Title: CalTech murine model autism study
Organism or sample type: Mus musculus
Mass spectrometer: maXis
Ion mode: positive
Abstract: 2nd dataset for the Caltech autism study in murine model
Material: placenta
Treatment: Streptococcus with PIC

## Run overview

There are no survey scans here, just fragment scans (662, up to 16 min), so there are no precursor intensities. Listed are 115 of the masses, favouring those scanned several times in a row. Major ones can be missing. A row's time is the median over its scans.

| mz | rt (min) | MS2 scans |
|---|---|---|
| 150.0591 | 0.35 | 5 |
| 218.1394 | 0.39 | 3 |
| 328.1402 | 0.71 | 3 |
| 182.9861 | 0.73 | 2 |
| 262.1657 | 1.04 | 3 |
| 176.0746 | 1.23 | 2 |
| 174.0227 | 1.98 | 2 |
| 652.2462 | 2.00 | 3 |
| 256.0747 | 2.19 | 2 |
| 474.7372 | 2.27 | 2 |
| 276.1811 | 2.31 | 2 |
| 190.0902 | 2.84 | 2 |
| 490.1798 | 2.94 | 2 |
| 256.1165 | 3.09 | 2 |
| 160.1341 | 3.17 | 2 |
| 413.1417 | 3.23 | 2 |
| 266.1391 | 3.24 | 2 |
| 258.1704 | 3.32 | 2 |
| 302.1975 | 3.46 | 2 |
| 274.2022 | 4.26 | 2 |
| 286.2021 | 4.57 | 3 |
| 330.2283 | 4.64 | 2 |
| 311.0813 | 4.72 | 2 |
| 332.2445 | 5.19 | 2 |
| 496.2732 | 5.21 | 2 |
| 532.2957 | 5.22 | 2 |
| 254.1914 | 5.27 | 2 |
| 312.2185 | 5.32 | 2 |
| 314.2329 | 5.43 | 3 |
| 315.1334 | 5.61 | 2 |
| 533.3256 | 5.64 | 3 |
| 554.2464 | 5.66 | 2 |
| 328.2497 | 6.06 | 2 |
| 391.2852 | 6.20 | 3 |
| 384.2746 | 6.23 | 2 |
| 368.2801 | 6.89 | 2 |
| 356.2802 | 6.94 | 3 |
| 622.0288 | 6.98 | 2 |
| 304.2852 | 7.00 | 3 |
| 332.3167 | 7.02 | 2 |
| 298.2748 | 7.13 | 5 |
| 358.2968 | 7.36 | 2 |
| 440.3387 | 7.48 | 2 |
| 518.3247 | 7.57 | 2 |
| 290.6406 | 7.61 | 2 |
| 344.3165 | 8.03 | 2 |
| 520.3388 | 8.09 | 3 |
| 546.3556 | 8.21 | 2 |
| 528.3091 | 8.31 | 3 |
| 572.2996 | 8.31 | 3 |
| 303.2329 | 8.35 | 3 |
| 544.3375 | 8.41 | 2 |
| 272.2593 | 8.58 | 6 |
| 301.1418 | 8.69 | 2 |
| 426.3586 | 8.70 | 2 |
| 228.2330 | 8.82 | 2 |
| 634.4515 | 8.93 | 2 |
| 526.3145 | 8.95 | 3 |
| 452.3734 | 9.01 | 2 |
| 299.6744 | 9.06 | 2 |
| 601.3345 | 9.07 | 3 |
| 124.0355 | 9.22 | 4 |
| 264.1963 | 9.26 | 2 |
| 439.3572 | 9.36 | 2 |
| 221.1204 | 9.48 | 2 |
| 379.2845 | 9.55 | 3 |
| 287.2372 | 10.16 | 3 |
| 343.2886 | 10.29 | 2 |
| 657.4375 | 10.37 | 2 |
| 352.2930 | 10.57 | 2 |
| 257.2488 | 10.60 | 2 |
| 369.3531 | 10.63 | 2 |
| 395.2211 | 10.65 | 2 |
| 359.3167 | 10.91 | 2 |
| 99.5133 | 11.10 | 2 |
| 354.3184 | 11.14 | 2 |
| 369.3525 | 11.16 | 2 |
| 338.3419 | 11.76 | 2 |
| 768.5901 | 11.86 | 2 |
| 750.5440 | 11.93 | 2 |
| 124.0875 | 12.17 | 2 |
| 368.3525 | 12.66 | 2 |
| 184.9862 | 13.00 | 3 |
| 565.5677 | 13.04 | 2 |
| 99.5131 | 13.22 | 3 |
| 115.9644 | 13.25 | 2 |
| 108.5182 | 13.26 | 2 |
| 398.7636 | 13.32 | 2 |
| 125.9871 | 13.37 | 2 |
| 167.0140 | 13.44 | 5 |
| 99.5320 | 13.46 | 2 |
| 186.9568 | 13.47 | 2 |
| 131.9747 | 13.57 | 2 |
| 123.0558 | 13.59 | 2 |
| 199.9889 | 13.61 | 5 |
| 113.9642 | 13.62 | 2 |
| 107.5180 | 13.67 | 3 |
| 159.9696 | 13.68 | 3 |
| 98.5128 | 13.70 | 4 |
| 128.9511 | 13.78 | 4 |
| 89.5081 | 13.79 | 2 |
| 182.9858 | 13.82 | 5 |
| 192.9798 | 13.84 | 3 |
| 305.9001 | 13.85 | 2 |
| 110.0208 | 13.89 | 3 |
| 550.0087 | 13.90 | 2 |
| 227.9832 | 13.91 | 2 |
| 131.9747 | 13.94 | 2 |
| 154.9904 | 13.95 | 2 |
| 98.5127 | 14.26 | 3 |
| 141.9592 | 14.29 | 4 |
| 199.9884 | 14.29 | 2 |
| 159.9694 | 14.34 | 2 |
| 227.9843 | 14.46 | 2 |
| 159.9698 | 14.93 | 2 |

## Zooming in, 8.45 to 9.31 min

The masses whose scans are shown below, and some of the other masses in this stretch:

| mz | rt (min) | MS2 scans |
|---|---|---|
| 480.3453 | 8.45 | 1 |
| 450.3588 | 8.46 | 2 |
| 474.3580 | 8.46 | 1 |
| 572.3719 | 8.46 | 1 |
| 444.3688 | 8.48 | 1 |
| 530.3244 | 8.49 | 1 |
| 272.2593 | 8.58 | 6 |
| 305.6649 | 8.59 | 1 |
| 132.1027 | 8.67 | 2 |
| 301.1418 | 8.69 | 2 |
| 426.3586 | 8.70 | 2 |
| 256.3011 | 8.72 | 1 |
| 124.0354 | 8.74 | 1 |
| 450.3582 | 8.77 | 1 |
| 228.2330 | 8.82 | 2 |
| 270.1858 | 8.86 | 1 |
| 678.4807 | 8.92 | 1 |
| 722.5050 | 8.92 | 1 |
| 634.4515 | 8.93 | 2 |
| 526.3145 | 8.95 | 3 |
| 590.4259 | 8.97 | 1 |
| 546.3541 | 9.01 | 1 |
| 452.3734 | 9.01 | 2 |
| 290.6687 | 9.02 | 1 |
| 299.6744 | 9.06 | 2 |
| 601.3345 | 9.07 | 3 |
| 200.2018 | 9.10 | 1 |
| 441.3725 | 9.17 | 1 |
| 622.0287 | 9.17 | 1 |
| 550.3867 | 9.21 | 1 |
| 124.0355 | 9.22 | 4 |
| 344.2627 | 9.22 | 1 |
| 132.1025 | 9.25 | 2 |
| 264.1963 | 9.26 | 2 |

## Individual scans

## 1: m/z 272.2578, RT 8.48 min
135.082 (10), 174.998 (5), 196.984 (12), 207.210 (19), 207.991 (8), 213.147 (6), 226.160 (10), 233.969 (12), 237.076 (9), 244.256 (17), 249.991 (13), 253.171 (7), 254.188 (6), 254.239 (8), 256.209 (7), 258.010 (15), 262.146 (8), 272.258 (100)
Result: The ion is C16H34NO2+. A better scan would help confirm this.

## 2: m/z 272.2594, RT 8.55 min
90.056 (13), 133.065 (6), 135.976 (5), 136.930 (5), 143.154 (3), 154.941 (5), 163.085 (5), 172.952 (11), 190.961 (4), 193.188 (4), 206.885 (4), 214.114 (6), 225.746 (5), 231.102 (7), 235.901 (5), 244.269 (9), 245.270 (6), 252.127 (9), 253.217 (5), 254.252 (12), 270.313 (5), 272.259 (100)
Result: The ion is C16H34NO2+.

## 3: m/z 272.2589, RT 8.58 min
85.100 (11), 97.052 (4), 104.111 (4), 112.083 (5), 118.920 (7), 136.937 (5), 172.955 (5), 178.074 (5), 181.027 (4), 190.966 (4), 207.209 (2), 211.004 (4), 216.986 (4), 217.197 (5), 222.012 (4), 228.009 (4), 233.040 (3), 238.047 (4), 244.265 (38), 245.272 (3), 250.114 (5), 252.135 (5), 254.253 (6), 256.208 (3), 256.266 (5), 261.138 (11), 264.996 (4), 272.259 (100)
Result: The ion is C16H34NO2+.

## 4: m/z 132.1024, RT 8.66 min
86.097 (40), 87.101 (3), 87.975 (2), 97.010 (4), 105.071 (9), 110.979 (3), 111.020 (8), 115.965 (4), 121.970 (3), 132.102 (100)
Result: Likely formula C6H13NO2 ([M+H]+, ion C6H14NO2+). Likely class: Carboxylic acids and derivatives. A better scan would help confirm this.
Ranked candidates for C6H13NO2 [M+H]+:
- Leucine, CC(C)CC(N)C(=O)O (42%)
- Isoleucine, CCC(C)C(N)C(=O)O (8%)
- other (50%)

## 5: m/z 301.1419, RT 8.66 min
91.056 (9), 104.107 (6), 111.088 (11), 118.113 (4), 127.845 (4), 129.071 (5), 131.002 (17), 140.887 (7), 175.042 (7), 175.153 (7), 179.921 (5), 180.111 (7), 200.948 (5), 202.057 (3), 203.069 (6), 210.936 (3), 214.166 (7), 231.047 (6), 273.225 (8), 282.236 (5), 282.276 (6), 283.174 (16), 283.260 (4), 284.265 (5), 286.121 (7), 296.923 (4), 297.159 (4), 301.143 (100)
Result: The ion is C16H22NaO4+. This ion alone may not settle the call.

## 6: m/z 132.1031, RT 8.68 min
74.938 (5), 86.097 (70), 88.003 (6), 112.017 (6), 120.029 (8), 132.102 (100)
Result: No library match. No formula scored well. Precursor loses CH2O2 to 86.097. By mass alone: 86.097 C5H12N+. Possible markers: 86.097 (leucine or isoleucine immonium).

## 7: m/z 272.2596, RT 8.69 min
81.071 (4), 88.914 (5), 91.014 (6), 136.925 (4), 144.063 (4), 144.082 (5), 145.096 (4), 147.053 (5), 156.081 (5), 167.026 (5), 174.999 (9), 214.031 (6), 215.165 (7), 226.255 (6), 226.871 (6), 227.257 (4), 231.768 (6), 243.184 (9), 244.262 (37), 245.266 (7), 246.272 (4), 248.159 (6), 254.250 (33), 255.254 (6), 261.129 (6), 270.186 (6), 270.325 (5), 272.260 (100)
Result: Tentative composition C16H34NO2+.

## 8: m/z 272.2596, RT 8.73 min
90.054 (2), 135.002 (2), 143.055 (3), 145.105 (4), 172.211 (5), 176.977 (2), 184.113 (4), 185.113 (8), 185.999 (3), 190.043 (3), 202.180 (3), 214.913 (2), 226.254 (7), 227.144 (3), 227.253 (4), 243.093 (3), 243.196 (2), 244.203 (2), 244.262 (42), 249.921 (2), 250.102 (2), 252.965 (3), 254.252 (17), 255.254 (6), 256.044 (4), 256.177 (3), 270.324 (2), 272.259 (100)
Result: Assigned product ions: 226.254 C15H32N+, 202.180 C11H24NO2+. Tentative composition C16H34NO2+.

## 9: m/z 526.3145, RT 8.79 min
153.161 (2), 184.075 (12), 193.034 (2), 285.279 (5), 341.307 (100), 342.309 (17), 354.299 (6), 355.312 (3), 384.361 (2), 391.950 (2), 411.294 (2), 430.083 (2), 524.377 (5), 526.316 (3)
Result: Tentatively the lipid LPS 18:0 (C24H48NO9P, [M+H]+). A better scan would help confirm this.

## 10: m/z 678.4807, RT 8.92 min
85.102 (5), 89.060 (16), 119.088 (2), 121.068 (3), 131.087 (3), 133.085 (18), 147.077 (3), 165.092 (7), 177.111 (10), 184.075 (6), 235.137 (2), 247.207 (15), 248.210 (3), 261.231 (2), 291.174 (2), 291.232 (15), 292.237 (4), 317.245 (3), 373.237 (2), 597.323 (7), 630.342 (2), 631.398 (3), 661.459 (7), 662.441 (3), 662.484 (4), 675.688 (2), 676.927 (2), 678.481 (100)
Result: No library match. No formula scored well. By mass alone: 147.077 C5H11N2O3+, 131.087 C10H11+, 89.060 C4H9O2+, 85.102 C6H13+. Possible markers: 89.060 (polyethylene glycol unit).

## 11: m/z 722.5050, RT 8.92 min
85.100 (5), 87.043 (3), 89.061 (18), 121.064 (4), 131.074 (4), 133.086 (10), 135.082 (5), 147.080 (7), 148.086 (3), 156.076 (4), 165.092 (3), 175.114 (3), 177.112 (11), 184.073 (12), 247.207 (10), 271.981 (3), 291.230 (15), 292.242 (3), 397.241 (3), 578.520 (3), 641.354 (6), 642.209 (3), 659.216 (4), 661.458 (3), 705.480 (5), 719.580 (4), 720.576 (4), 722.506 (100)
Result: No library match. No formula scored well. Precursor loses NH3 to 705.480. By mass alone: 165.092 C10H13O2+, 135.082 C9H11O+, 89.061 C4H9O2+. Possible markers: 89.061 (polyethylene glycol unit).

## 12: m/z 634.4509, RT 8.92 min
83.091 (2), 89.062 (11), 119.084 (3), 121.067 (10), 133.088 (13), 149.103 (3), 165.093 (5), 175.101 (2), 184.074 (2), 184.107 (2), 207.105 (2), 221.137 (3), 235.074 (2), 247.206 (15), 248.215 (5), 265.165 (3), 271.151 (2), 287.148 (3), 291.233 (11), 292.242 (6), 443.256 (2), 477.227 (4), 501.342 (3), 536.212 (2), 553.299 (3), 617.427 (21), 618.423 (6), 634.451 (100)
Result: Tentative composition C33H64NO10+.

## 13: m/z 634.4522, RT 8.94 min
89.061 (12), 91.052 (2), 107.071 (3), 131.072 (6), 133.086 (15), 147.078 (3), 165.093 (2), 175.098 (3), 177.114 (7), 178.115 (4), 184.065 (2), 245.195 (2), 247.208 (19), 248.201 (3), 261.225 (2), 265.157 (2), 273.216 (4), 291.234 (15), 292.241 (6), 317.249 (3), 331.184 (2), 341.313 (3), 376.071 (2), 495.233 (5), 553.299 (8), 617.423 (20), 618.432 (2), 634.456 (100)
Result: The ion is C33H64NO10+. Likely class: Phenol ethers.

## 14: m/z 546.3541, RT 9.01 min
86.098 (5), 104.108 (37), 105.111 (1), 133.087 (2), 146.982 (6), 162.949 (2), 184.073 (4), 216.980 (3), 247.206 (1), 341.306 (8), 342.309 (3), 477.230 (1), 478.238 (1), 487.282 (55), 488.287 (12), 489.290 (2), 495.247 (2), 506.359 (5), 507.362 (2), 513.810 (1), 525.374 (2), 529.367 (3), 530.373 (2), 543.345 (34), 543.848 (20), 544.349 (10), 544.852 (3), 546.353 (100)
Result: Fragment formulas: 487.282 C23H45NaO7P+, 341.306 C21H41O3+, 146.982 C2H5NaO4P+, 104.108 C5H14NO+. Likely the lipid LPC 18:0 (C26H54NO7P, [M+Na]+).

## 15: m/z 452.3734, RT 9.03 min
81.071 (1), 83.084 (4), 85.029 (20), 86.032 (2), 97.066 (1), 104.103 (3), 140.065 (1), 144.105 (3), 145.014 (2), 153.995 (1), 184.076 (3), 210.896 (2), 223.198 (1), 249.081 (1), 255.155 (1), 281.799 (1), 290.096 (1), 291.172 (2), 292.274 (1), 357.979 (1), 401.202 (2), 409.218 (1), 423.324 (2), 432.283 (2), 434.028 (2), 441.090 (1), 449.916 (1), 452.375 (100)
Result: Assigned product ions: 85.029 C4H5O2+, 81.071 C6H9+. Tentative composition C27H50NO4+.

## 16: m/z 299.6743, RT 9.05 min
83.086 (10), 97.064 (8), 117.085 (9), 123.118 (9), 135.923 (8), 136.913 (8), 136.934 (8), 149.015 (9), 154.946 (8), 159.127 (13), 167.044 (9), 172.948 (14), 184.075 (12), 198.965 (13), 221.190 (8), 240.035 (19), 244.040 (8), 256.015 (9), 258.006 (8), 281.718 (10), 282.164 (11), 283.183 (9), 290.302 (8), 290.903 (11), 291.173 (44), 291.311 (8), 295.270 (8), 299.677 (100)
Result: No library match. No formula scored well. By mass alone: 83.086 C6H11+.

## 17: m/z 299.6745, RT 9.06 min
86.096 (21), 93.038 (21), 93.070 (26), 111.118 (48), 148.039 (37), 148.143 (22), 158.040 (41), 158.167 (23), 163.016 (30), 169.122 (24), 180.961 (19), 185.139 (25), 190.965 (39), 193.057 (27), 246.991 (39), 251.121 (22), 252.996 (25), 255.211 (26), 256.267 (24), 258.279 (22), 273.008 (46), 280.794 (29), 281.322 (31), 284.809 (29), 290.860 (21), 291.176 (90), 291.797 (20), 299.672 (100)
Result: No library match. No formula scored well. By mass alone: 93.070 C7H9+.

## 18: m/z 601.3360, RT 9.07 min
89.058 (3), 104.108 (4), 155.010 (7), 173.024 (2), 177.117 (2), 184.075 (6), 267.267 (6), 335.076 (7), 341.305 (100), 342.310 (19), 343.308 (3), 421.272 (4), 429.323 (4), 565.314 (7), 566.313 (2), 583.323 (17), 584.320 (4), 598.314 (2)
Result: Likely the lipid LPI 18:0 (C27H53O12P, [M+H]+). A better scan would help confirm this.

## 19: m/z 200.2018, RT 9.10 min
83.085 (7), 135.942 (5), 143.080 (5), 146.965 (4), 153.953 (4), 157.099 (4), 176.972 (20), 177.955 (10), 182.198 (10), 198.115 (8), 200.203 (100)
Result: Tentative composition C12H26NO+. A better scan would help confirm this.

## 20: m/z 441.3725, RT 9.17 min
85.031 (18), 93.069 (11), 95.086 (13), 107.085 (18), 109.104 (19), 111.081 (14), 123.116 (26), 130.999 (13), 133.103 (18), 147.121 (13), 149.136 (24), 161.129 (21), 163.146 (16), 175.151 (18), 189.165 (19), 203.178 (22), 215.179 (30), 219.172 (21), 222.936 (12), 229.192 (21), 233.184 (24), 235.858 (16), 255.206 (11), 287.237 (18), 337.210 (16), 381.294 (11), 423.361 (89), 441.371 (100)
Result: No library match. No formula scored well. Precursor loses H2O to 423.361. By mass alone: 111.081 C7H11O+, 95.086 C7H11+.

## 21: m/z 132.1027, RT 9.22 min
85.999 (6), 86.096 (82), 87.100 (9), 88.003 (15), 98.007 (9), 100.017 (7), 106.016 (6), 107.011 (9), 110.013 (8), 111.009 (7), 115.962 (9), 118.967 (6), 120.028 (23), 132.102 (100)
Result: Likely formula C6H13NO2 ([M+H]+, ion C6H14NO2+).

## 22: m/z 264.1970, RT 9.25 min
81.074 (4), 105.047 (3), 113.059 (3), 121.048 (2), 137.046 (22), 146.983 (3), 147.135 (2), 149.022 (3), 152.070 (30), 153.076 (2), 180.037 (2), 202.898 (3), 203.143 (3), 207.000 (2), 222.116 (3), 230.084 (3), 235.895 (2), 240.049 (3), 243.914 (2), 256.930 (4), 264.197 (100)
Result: Tentative composition C16H26NO2+. A better scan would help confirm this.

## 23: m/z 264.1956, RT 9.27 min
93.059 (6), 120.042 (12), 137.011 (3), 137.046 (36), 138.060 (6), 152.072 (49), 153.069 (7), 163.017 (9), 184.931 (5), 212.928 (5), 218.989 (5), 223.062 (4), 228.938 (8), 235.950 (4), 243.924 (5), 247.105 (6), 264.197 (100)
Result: Likely formula C16H25NO2 ([M+H]+, ion C16H26NO2+).

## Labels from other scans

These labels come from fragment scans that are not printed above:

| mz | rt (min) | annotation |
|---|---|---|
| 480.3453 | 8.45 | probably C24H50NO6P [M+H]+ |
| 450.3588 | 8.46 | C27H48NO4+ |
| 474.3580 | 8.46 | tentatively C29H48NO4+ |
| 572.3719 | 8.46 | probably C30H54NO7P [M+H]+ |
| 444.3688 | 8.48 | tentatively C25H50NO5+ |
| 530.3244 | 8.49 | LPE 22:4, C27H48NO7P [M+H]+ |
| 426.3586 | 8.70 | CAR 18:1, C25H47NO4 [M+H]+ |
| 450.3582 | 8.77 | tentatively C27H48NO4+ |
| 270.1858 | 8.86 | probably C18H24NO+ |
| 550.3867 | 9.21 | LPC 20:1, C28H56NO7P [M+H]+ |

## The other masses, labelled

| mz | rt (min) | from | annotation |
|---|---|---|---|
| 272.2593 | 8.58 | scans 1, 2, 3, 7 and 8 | probably C16H34NO2+ |
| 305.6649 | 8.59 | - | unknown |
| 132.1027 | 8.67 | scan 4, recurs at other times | probably C6H13NO2 [M+H]+ (perhaps background, or a peak's tail) |
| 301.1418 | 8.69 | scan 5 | probably C16H22NaO4+ |
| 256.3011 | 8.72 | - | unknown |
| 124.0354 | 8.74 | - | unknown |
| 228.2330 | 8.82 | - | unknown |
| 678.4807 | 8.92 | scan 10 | unknown |
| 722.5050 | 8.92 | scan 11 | unknown |
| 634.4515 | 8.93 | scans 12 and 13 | tentatively C33H64NO10+ |
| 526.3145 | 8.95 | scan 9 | tentatively LPS 18:0, C24H48NO9P [M+H]+ |
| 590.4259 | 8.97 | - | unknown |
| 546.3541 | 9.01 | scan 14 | likely LPC 18:0, C26H54NO7P [M+Na]+ |
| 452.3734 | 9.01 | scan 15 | tentatively C27H50NO4+ |
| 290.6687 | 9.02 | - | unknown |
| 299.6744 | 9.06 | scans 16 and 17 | unknown |
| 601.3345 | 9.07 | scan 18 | likely LPI 18:0, C27H53O12P [M+H]+ |
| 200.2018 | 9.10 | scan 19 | tentatively C12H26NO+ |
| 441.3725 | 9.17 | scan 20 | unknown |
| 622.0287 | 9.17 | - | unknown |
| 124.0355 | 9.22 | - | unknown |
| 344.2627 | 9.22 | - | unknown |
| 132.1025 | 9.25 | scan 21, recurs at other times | probably C6H13NO2 [M+H]+ (perhaps background, or a peak's tail) |
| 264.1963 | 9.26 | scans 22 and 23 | probably C16H25NO2 [M+H]+ |